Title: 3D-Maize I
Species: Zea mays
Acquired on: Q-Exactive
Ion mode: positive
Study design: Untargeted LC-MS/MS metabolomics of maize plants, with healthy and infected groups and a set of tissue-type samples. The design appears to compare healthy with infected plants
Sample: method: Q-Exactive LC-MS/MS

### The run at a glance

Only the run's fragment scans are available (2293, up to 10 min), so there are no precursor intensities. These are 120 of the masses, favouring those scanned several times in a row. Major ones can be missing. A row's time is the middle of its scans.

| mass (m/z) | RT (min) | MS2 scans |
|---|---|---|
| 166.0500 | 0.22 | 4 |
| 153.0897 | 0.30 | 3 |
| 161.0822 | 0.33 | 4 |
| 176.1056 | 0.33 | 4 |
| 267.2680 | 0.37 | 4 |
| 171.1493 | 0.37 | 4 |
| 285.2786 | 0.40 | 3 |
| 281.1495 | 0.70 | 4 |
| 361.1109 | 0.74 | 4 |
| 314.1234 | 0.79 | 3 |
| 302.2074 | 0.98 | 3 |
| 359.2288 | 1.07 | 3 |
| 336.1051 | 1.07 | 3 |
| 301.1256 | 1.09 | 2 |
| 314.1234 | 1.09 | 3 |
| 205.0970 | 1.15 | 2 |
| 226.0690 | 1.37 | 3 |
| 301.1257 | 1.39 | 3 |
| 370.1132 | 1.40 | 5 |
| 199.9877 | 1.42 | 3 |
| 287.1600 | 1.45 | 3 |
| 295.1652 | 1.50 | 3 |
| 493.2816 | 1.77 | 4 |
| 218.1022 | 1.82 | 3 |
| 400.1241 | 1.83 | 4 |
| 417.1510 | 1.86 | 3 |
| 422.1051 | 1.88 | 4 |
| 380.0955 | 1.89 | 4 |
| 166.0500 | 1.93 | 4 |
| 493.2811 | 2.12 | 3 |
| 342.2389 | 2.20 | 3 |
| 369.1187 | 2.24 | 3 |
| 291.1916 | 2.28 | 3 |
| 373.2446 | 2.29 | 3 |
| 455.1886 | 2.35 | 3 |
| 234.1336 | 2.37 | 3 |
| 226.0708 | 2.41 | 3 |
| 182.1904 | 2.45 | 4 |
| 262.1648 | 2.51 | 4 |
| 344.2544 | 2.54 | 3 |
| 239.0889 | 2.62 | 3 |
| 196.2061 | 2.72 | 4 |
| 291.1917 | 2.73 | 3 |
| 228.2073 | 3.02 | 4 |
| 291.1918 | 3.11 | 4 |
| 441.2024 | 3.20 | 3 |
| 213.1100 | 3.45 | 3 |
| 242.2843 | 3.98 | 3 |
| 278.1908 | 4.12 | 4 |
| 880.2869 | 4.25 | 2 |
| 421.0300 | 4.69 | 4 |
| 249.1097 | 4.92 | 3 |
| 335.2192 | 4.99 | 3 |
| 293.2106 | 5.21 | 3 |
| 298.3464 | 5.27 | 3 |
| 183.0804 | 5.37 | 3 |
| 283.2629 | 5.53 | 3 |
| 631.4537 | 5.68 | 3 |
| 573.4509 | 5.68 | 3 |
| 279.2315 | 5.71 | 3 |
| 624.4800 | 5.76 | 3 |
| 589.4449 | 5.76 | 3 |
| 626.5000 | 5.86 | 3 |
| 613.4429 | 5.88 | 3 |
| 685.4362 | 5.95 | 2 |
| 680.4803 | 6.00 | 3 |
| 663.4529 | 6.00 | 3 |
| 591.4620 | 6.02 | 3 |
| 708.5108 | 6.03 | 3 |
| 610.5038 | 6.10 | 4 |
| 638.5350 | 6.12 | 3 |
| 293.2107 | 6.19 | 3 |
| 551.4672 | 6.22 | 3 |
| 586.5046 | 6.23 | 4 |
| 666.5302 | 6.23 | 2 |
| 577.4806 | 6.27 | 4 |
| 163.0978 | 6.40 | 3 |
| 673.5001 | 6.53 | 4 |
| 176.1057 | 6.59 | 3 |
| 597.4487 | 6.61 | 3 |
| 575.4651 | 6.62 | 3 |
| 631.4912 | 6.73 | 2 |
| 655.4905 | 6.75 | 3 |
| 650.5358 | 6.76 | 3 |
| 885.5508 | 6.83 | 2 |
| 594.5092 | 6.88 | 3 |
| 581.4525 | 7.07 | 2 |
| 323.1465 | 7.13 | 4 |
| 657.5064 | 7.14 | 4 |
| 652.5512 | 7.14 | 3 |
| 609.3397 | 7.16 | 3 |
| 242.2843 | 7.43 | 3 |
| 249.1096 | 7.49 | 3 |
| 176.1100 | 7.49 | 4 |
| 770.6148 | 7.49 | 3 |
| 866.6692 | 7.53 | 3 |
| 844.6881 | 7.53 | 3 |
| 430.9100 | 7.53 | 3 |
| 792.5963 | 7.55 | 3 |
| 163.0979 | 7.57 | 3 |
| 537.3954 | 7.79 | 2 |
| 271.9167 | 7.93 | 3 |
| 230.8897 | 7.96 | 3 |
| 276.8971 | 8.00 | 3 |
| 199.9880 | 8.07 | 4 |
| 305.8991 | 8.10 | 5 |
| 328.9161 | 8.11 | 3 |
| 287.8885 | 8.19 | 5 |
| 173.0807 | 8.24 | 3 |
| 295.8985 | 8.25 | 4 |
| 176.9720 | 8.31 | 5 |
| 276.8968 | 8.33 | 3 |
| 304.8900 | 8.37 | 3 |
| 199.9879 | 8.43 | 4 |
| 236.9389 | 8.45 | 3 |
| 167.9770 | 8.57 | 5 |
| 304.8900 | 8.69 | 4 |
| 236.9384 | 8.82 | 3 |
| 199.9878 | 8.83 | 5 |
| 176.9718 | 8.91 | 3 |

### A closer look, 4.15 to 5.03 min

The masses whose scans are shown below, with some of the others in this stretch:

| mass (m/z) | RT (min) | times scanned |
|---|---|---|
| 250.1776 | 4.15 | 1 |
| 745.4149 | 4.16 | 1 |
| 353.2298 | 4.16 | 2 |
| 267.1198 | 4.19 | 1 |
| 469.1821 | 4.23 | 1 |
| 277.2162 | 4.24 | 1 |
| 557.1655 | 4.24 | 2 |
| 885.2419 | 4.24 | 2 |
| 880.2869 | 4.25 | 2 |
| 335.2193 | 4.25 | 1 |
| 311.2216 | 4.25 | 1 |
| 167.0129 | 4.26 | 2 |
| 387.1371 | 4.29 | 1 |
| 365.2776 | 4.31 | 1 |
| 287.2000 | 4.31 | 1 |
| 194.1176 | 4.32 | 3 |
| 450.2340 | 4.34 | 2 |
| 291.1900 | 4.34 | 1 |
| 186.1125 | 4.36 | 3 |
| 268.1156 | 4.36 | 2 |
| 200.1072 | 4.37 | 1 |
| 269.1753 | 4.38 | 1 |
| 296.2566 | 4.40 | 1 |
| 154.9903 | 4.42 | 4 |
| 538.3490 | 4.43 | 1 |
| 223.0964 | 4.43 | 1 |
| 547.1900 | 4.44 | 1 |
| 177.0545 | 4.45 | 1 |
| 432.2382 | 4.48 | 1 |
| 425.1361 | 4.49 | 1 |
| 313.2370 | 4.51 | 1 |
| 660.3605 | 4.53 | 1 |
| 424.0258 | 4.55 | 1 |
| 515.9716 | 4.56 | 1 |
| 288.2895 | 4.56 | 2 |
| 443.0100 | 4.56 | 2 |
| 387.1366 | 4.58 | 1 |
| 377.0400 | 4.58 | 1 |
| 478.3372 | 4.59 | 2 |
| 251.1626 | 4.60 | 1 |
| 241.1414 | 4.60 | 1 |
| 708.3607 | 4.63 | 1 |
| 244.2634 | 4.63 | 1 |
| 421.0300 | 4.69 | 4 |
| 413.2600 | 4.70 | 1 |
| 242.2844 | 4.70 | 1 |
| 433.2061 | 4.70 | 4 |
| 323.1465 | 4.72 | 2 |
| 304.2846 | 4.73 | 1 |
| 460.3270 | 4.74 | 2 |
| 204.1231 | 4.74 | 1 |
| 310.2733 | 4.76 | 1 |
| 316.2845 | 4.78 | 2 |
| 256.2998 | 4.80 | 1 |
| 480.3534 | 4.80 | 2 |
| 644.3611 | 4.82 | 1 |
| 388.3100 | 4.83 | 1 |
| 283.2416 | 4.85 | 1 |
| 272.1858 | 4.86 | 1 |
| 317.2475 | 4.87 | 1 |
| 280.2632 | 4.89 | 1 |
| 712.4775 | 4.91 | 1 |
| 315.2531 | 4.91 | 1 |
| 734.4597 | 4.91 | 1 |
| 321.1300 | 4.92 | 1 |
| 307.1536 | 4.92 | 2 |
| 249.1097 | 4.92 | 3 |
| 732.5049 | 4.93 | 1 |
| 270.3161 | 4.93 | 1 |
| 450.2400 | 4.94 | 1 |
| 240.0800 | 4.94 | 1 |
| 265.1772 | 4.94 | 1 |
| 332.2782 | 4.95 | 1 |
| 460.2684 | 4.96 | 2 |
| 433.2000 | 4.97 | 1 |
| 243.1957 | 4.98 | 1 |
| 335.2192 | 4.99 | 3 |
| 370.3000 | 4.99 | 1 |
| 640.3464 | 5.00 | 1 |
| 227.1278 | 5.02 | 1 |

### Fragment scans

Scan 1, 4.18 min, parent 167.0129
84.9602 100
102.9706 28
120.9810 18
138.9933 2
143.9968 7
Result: Likely inorganic or metal-containing ion. Confidence 0.80.

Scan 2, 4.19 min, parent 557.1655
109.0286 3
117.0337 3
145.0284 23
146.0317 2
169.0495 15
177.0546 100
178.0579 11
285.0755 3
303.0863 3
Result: Composition C28H29O12+; not identified further. Confidence 0.91. Class: Cinnamic acids and derivatives.
Assigned peaks: m/z 145.0284 C9H5O2+; m/z 169.0495 C8H9O4+; m/z 177.0546 C10H9O3+

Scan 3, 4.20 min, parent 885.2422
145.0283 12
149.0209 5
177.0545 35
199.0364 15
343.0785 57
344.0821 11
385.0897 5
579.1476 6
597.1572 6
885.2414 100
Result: Tentatively COc1cc(C=CC(=O)OCC2OC(COC(C)=O)(OC3OC(COC(C)=O)C(O)C(OC(C)=O)C3OC(C)=O)C(OC(=O)C=Cc3ccc(O)c(OC)c3)C2O)ccc1O or a related isomer (C40H46O21, [M+Na]+). Confidence 0.53. Class: Carboxylic acids and derivatives.
Assigned peaks: m/z 145.0283 C9H5O2+; m/z 149.0209 C6H6NaO3+; m/z 177.0545 C10H9O3+; m/z 199.0364 C10H8NaO3+; m/z 343.0785 C16H16NaO7+; m/z 385.0897 C18H18NaO8+; m/z 579.1476 C28H28NaO12+; m/z 885.2414 precursor

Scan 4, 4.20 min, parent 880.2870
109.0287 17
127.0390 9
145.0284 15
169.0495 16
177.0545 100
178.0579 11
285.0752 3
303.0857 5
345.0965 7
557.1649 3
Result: Elutes with scan 3, and the two masses fit one molecule, C40H46O21, as [M+Na]+ there and [M+NH4]+ here. Tentatively COc1cc(C=CC(=O)OCC2OC(COC(C)=O)(OC3OC(COC(C)=O)C(O)C(OC(C)=O)C3OC(C)=O)C(OC(=O)C=Cc3ccc(O)c(OC)c3)C2O)ccc1O or a related isomer (C40H46O21, [M+NH4]+). Confidence 0.53. Class: Carboxylic acids and derivatives.
Assigned peaks: m/z 109.0287 C6H5O2+; m/z 127.0390 C6H7O3+; m/z 145.0284 C9H5O2+; m/z 169.0495 C8H9O4+; m/z 177.0545 C10H9O3+

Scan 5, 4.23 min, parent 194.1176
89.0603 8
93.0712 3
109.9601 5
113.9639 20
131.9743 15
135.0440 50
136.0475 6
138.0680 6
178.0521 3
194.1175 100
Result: Ion formula probably C11H16NO2+. Confidence 0.85.
Assigned peaks: m/z 135.0440 C8H7O2+ (C3H9N lost); m/z 138.0680 C8H10O2+•; m/z 194.1175 precursor
Structure candidates for C11H16NO2 [M]+, most likely first: (4-carboxyphenyl)methyl-trimethylazanium, C[N+](C)(C)Cc1ccc(C(=O)O)cc1: 24%; none of these: 76%

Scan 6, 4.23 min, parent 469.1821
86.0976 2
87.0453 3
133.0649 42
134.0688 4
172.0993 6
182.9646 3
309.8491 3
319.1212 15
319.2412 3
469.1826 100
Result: Ion formula probably C24H30NaO8+. This scan alone may not settle the call. Confidence 0.76.
Assigned peaks: m/z 133.0649 C9H9O+; m/z 469.1826 precursor

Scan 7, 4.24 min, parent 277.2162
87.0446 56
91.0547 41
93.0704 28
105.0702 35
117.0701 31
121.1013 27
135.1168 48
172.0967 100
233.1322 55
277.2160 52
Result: Composition C18H29O2+; not identified further. Confidence 1.00.
Assigned peaks: m/z 87.0446 C4H7O2+; m/z 91.0547 C7H7+; m/z 93.0704 C7H9+; m/z 105.0702 C8H9+; m/z 117.0701 C9H9+; m/z 121.1013 C9H13+; m/z 135.1168 C10H15+; m/z 277.2160 precursor

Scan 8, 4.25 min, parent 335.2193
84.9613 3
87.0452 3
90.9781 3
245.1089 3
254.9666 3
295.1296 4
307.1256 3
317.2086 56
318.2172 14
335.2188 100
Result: C18H32NaO4+; most likely C18H32O4 as [M+Na]+. No structure assigned. Confidence 0.72.
Assigned peaks: m/z 87.0452 C4H7O2+; m/z 317.2086 C18H30NaO3+ (H2O lost); m/z 335.2188 precursor

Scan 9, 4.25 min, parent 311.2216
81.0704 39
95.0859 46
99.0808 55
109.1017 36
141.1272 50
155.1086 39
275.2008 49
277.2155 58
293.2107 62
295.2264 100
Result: Composition C18H31O4+; not identified further.

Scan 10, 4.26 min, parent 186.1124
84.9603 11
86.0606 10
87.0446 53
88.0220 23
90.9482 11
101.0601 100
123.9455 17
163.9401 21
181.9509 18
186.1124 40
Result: Ion formula probably C9H16NO3+. Confidence 0.78.
Assigned peaks: m/z 86.0606 C4H8NO+; m/z 87.0446 C4H7O2+ (C5H9NO lost); m/z 101.0601 C5H9O2+ (C4H7NO lost); m/z 186.1124 precursor

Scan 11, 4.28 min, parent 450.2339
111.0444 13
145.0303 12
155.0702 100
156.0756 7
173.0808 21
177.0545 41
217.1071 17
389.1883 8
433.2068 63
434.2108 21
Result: Ion formula probably C20H36NO10+. Confidence 0.51.
Assigned peaks: m/z 111.0444 C6H7O2+; m/z 155.0702 C8H11O3+; m/z 173.0808 C8H13O4+; m/z 177.0545 C10H9O3+; m/z 217.1071 C10H17O5+; m/z 433.2068 C20H33O10+ (NH3 lost)

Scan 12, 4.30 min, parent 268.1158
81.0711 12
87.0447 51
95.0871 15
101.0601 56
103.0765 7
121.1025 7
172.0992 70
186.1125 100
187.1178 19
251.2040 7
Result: Ion formula probably C11H19NNaO5+. Another ion of the same compound would help confirm this. Confidence 0.65.
Assigned peaks: m/z 81.0711 C6H9+; m/z 87.0447 C4H7O2+; m/z 101.0601 C5H9O2+; m/z 103.0765 C5H11O2+; m/z 121.1025 C9H13+; m/z 186.1125 C9H16NO3+ (C2H3NaO2 lost)

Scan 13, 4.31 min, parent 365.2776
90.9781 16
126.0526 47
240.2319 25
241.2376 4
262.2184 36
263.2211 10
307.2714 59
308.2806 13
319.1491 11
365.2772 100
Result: Composition C19H38N2NaO3+; not identified further.

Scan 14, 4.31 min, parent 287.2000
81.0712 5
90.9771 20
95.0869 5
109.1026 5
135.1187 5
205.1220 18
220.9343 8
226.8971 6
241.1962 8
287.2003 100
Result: Ion formula probably C19H27O2+. This scan alone may not settle the call.

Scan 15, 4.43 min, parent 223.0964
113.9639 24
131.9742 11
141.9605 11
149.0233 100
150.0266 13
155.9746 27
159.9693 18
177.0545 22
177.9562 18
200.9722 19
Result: Diethyl phthalate, CCOC(=O)c1ccccc1C(=O)OCC; C12H14O4, [M+H]+. No standard was run. Much of the strong signal is not assigned to this ion.

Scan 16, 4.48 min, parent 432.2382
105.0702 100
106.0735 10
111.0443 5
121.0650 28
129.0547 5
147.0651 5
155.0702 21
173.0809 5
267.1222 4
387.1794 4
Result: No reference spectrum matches. No confident formula. Small ions: 129.0547 C6H9O3+, 121.0650 C8H9O+, 111.0443 C6H7O2+, 105.0702 C8H9+.

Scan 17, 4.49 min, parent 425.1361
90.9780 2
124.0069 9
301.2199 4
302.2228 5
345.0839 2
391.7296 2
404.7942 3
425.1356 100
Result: Ion formula probably C22H26KO6+. Another ion of the same compound would help confirm this.

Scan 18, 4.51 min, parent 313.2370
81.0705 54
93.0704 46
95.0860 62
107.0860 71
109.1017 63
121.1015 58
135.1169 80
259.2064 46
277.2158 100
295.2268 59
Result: Composition C18H33O4+; not identified further. Confidence 1.00.
Assigned peaks: m/z 81.0705 C6H9+; m/z 93.0704 C7H9+; m/z 95.0860 C7H11+; m/z 107.0860 C8H11+; m/z 109.1017 C8H13+; m/z 121.1015 C9H13+; m/z 135.1169 C10H15+; m/z 259.2064 C18H27O+ (3 H2O lost); m/z 295.2268 C18H31O3+ (H2O lost)

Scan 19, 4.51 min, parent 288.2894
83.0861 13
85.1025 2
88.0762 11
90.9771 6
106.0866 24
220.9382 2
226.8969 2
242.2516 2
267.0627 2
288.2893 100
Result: Composition C17H38NO2+; not identified further. Confidence 0.97.
Assigned peaks: m/z 83.0861 C6H11+; m/z 288.2893 precursor

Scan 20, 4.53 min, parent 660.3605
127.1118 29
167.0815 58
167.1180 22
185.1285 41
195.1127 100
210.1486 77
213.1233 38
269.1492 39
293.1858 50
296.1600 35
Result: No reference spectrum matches. No confident formula. Small ions: 167.1180 C9H15N2O+, 127.1118 C8H15O+.

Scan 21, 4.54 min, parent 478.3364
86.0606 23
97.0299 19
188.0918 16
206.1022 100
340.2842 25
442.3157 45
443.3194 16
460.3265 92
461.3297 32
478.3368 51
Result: C24H48NO8+; most likely C24H47NO8 as [M+H]+. No structure assigned. Confidence 0.95.
Assigned peaks: m/z 86.0606 C4H8NO+; m/z 188.0918 C8H14NO4+; m/z 206.1022 C8H16NO5+; m/z 460.3265 C24H46NO7+ (H2O lost); m/z 478.3368 precursor

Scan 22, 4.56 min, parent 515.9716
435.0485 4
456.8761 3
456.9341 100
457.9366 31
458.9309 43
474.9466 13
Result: Likely inorganic or metal-containing ion. Confidence 0.65.

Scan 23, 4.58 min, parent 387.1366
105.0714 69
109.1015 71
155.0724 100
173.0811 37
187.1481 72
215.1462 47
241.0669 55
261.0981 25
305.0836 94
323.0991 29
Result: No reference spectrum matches. No confident formula. Small ions: 109.1015 C8H13+.

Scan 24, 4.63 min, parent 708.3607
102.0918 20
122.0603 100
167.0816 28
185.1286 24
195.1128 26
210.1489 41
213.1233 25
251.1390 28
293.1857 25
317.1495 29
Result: Ion formula probably C37H50N5O9+. Confidence 0.52.
Assigned peaks: m/z 102.0918 C5H12NO+; m/z 122.0603 C7H8NO+; m/z 167.0816 C8H11N2O2+; m/z 185.1286 C9H17N2O2+; m/z 195.1128 C10H15N2O2+; m/z 210.1489 C12H20NO2+; m/z 213.1233 C10H17N2O3+; m/z 251.1390 C13H19N2O3+

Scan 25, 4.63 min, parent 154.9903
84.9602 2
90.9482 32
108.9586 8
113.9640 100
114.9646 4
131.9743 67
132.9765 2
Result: Likely inorganic or metal-containing ion. Confidence 0.80.

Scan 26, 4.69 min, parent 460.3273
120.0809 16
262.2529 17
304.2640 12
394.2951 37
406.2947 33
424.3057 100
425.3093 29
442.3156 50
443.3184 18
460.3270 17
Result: Composition C24H46NO7+; not identified further. Confidence 0.96.
Assigned peaks: m/z 120.0809 C8H10N+; m/z 262.2529 C18H32N+; m/z 394.2951 C23H40NO4+; m/z 406.2947 C24H40NO4+ (3 H2O lost); m/z 424.3057 C24H42NO5+ (2 H2O lost); m/z 460.3270 precursor

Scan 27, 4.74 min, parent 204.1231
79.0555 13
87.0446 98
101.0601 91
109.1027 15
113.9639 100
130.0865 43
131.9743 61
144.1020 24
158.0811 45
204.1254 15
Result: Composition C9H18NO4+; not identified further. Confidence 0.99. Class: Carboxylic acids and derivatives.
Assigned peaks: m/z 87.0446 C4H7O2+; m/z 101.0601 C5H9O2+; m/z 130.0865 C6H12NO2+ (C3H6O2 lost); m/z 144.1020 C7H14NO2+ (C2H4O2 lost); m/z 158.0811 C7H12NO3+ (C2H6O lost); m/z 204.1254 precursor

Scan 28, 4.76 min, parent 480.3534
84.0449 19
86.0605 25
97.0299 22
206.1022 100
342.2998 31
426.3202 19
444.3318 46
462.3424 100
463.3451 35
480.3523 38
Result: C24H50NO8+; most likely C24H49NO8 as [M+H]+. No structure assigned. Confidence 0.97.
Assigned peaks: m/z 84.0449 C4H6NO+; m/z 86.0605 C4H8NO+; m/z 206.1022 C8H16NO5+; m/z 444.3318 C24H46NO6+ (2 H2O lost); m/z 462.3424 C24H48NO7+ (H2O lost); m/z 480.3523 precursor

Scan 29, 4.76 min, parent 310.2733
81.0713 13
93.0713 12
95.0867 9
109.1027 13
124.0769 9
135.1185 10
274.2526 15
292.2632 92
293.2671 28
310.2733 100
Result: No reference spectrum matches. No confident formula. Mass differences fit H2O to 292.2632, 2 H2O to 274.2526.

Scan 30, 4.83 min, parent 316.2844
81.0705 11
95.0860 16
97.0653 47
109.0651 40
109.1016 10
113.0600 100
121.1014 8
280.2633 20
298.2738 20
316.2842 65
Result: Composition C18H38NO3+; not identified further. Confidence 0.99.
Assigned peaks: m/z 81.0705 C6H9+; m/z 95.0860 C7H11+; m/z 97.0653 C6H9O+; m/z 109.0651 C7H9O+; m/z 109.1016 C8H13+; m/z 113.0600 C6H9O2+; m/z 121.1014 C9H13+; m/z 280.2633 C18H34NO+ (2 H2O lost); m/z 298.2738 C18H36NO2+ (H2O lost); m/z 316.2842 precursor

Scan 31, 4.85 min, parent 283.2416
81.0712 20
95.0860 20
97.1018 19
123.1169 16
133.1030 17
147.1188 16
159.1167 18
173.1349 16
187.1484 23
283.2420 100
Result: Composition C21H31+; not identified further. Another ion of the same compound would help confirm this.

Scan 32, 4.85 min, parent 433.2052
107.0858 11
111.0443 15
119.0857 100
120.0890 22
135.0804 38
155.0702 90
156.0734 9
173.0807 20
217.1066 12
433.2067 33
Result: C20H33O10+; most likely C20H32O10 as [M+H]+. No structure assigned. Confidence 0.91. Class: Carboxylic acids and derivatives.
Assigned peaks: m/z 107.0858 C8H11+; m/z 111.0443 C6H7O2+; m/z 119.0857 C9H11+; m/z 135.0804 C9H11O+; m/z 155.0702 C8H11O3+; m/z 173.0807 C8H13O4+; m/z 433.2067 precursor
Structure candidates for C20H32O10 [M+H]+, most likely first: 1,4,7,14,17,20-hexaoxacyclohexacosane-8,13,21,26-tetrone, O=C1CCCCC(=O)OCCOCCOC(=O)CCCCC(=O)OCCOCCO1: 43%; none of these: 57%

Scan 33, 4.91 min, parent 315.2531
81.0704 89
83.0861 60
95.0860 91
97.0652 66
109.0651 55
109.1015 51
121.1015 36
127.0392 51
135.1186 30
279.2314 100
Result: C18H35O4+; most likely C18H34O4 as [M+H]+. No structure assigned. Confidence 0.78.
Assigned peaks: m/z 81.0704 C6H9+; m/z 83.0861 C6H11+; m/z 95.0860 C7H11+; m/z 97.0652 C6H9O+; m/z 109.0651 C7H9O+; m/z 109.1015 C8H13+; m/z 121.1015 C9H13+; m/z 127.0392 C6H7O3+
Structure candidates for C18H34O4 [M+H]+, most likely first: 18-hydroxy-(9,10)-epoxy-octadecanoate, O=C(O)CCCCCCCC1OC1CCCCCCCCO: 10%; none of these: 90%

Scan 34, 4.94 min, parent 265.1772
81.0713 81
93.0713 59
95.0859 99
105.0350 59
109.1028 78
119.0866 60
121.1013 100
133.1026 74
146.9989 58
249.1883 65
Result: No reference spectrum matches. No confident formula. Small ions: 95.0859 C7H11+.

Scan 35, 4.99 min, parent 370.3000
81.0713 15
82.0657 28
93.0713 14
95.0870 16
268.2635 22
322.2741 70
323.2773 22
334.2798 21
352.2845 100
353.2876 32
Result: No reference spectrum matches. No confident formula. Mass differences fit 2 H2O to 334.2798. Small ions: 82.0657 C5H8N+.

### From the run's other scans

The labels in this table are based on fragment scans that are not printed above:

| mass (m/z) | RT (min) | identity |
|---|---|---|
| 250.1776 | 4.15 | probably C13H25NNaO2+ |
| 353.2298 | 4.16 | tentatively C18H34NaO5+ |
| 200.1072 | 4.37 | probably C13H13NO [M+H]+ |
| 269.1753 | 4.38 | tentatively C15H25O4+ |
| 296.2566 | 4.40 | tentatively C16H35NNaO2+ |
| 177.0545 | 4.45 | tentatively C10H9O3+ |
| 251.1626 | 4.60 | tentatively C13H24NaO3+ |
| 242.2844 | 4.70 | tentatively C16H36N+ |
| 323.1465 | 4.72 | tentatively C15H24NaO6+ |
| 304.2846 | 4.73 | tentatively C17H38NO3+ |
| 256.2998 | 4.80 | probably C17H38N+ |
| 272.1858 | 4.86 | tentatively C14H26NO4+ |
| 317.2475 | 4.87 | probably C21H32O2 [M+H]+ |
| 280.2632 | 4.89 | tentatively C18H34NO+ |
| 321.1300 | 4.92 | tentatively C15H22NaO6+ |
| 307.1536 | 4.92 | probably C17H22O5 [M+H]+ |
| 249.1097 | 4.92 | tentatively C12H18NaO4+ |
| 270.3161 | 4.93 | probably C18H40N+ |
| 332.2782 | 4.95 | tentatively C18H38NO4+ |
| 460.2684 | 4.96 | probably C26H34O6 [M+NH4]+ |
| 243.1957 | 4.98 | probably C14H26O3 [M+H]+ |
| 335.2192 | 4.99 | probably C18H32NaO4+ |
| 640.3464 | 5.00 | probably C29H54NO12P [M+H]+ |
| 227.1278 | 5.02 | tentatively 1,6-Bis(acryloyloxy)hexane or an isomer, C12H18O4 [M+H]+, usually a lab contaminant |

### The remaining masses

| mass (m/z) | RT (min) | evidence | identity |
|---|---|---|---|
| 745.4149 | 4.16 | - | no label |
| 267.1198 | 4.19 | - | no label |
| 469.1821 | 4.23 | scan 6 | tentatively C24H30NaO8+ |
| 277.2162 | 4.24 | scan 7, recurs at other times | C18H29O2+ (perhaps background, or a peak's tail) |
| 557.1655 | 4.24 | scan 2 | C28H29O12+ |
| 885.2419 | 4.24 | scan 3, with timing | probably [M+Na]+ of the molecule that gives 880.2869 (C40H46O21) |
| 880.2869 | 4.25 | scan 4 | tentatively COc1cc(C=CC(=O)OCC2OC(COC(C)=O)(OC3OC(COC(C)=O)C(O)C(OC(C)=O)C3OC(C)=O)C(OC(=O)C=Cc3ccc(O)c(OC)c3)C2O)ccc1O or an isomer, C40H46O21 [M+NH4]+ |
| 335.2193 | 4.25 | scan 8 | probably C18H32O4 [M+Na]+ |
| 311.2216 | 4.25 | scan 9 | probably C18H31O4+ |
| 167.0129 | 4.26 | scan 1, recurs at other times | probably an inorganic or metal-containing ion (perhaps background, or a peak's tail) |
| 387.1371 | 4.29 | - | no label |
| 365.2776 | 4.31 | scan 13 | probably C19H38N2NaO3+ |
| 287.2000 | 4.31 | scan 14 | tentatively C19H27O2+ |
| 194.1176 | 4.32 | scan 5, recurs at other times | tentatively C11H16NO2+ (perhaps background, or a peak's tail) |
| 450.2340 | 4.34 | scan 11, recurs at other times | tentatively C20H36NO10+ (perhaps background, or a peak's tail) |
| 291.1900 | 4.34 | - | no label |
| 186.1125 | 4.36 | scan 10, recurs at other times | tentatively C9H16NO3+ (perhaps background, or a peak's tail) |
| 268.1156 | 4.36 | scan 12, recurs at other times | tentatively C11H19NNaO5+ (perhaps background, or a peak's tail) |
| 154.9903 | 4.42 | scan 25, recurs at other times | probably an inorganic or metal-containing ion (perhaps background, or a peak's tail) |
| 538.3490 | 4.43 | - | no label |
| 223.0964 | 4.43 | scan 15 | likely Diethyl phthalate, C12H14O4 [M+H]+ (the spectrum may be mixed), usually a lab contaminant |
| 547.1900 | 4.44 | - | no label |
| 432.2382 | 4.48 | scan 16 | no label |
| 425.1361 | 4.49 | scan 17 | tentatively C22H26KO6+ |
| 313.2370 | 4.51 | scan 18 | C18H33O4+ |
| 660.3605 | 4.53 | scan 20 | no label |
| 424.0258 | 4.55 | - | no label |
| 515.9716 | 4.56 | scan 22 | probably an inorganic or metal-containing ion |
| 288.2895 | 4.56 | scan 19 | C17H38NO2+ |
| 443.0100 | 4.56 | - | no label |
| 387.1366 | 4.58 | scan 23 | no label |
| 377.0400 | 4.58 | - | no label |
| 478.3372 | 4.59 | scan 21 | probably C24H47NO8 [M+H]+ |
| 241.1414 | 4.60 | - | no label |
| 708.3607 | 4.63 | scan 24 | tentatively C37H50N5O9+ |
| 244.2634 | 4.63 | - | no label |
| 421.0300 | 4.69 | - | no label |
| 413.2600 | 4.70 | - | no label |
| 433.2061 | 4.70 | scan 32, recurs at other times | probably C20H32O10 [M+H]+ (perhaps background, or a peak's tail) |
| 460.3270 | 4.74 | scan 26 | C24H46NO7+ |
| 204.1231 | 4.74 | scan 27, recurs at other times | C9H18NO4+ (perhaps background, or a peak's tail) |
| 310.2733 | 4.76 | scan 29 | no label |
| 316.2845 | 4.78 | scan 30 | C18H38NO3+ |
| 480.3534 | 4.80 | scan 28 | probably C24H49NO8 [M+H]+ |
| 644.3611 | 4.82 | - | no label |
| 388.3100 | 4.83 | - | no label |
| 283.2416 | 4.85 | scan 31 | probably C21H31+ |
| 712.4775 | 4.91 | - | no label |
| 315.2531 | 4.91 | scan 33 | probably C18H34O4 [M+H]+ |
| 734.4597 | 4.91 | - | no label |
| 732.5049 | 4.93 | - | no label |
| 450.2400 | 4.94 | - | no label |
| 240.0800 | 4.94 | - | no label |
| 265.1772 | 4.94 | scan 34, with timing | probably [M+Na]+ of the molecule that gives 243.1957 (C14H26O3) |
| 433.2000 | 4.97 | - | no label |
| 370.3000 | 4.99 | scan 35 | no label |

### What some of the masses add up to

- At 4.25 min, 2 masses probably come from one molecule, tentatively COc1cc(C=CC(=O)OCC2OC(COC(C)=O)(OC3OC(COC(C)=O)C(O)C(OC(C)=O)C3OC(C)=O)C(OC(=O)C=Cc3ccc(O)c(OC)c3)C2O)ccc1O or an isomer (C40H46O21): 880.2869 [M+NH4]+ and 885.2419 [M+Na]+.
- At 4.98 min, 2 masses probably come from one molecule, C14H26O3: 243.1957 [M+H]+ and 265.1772 [M+Na]+.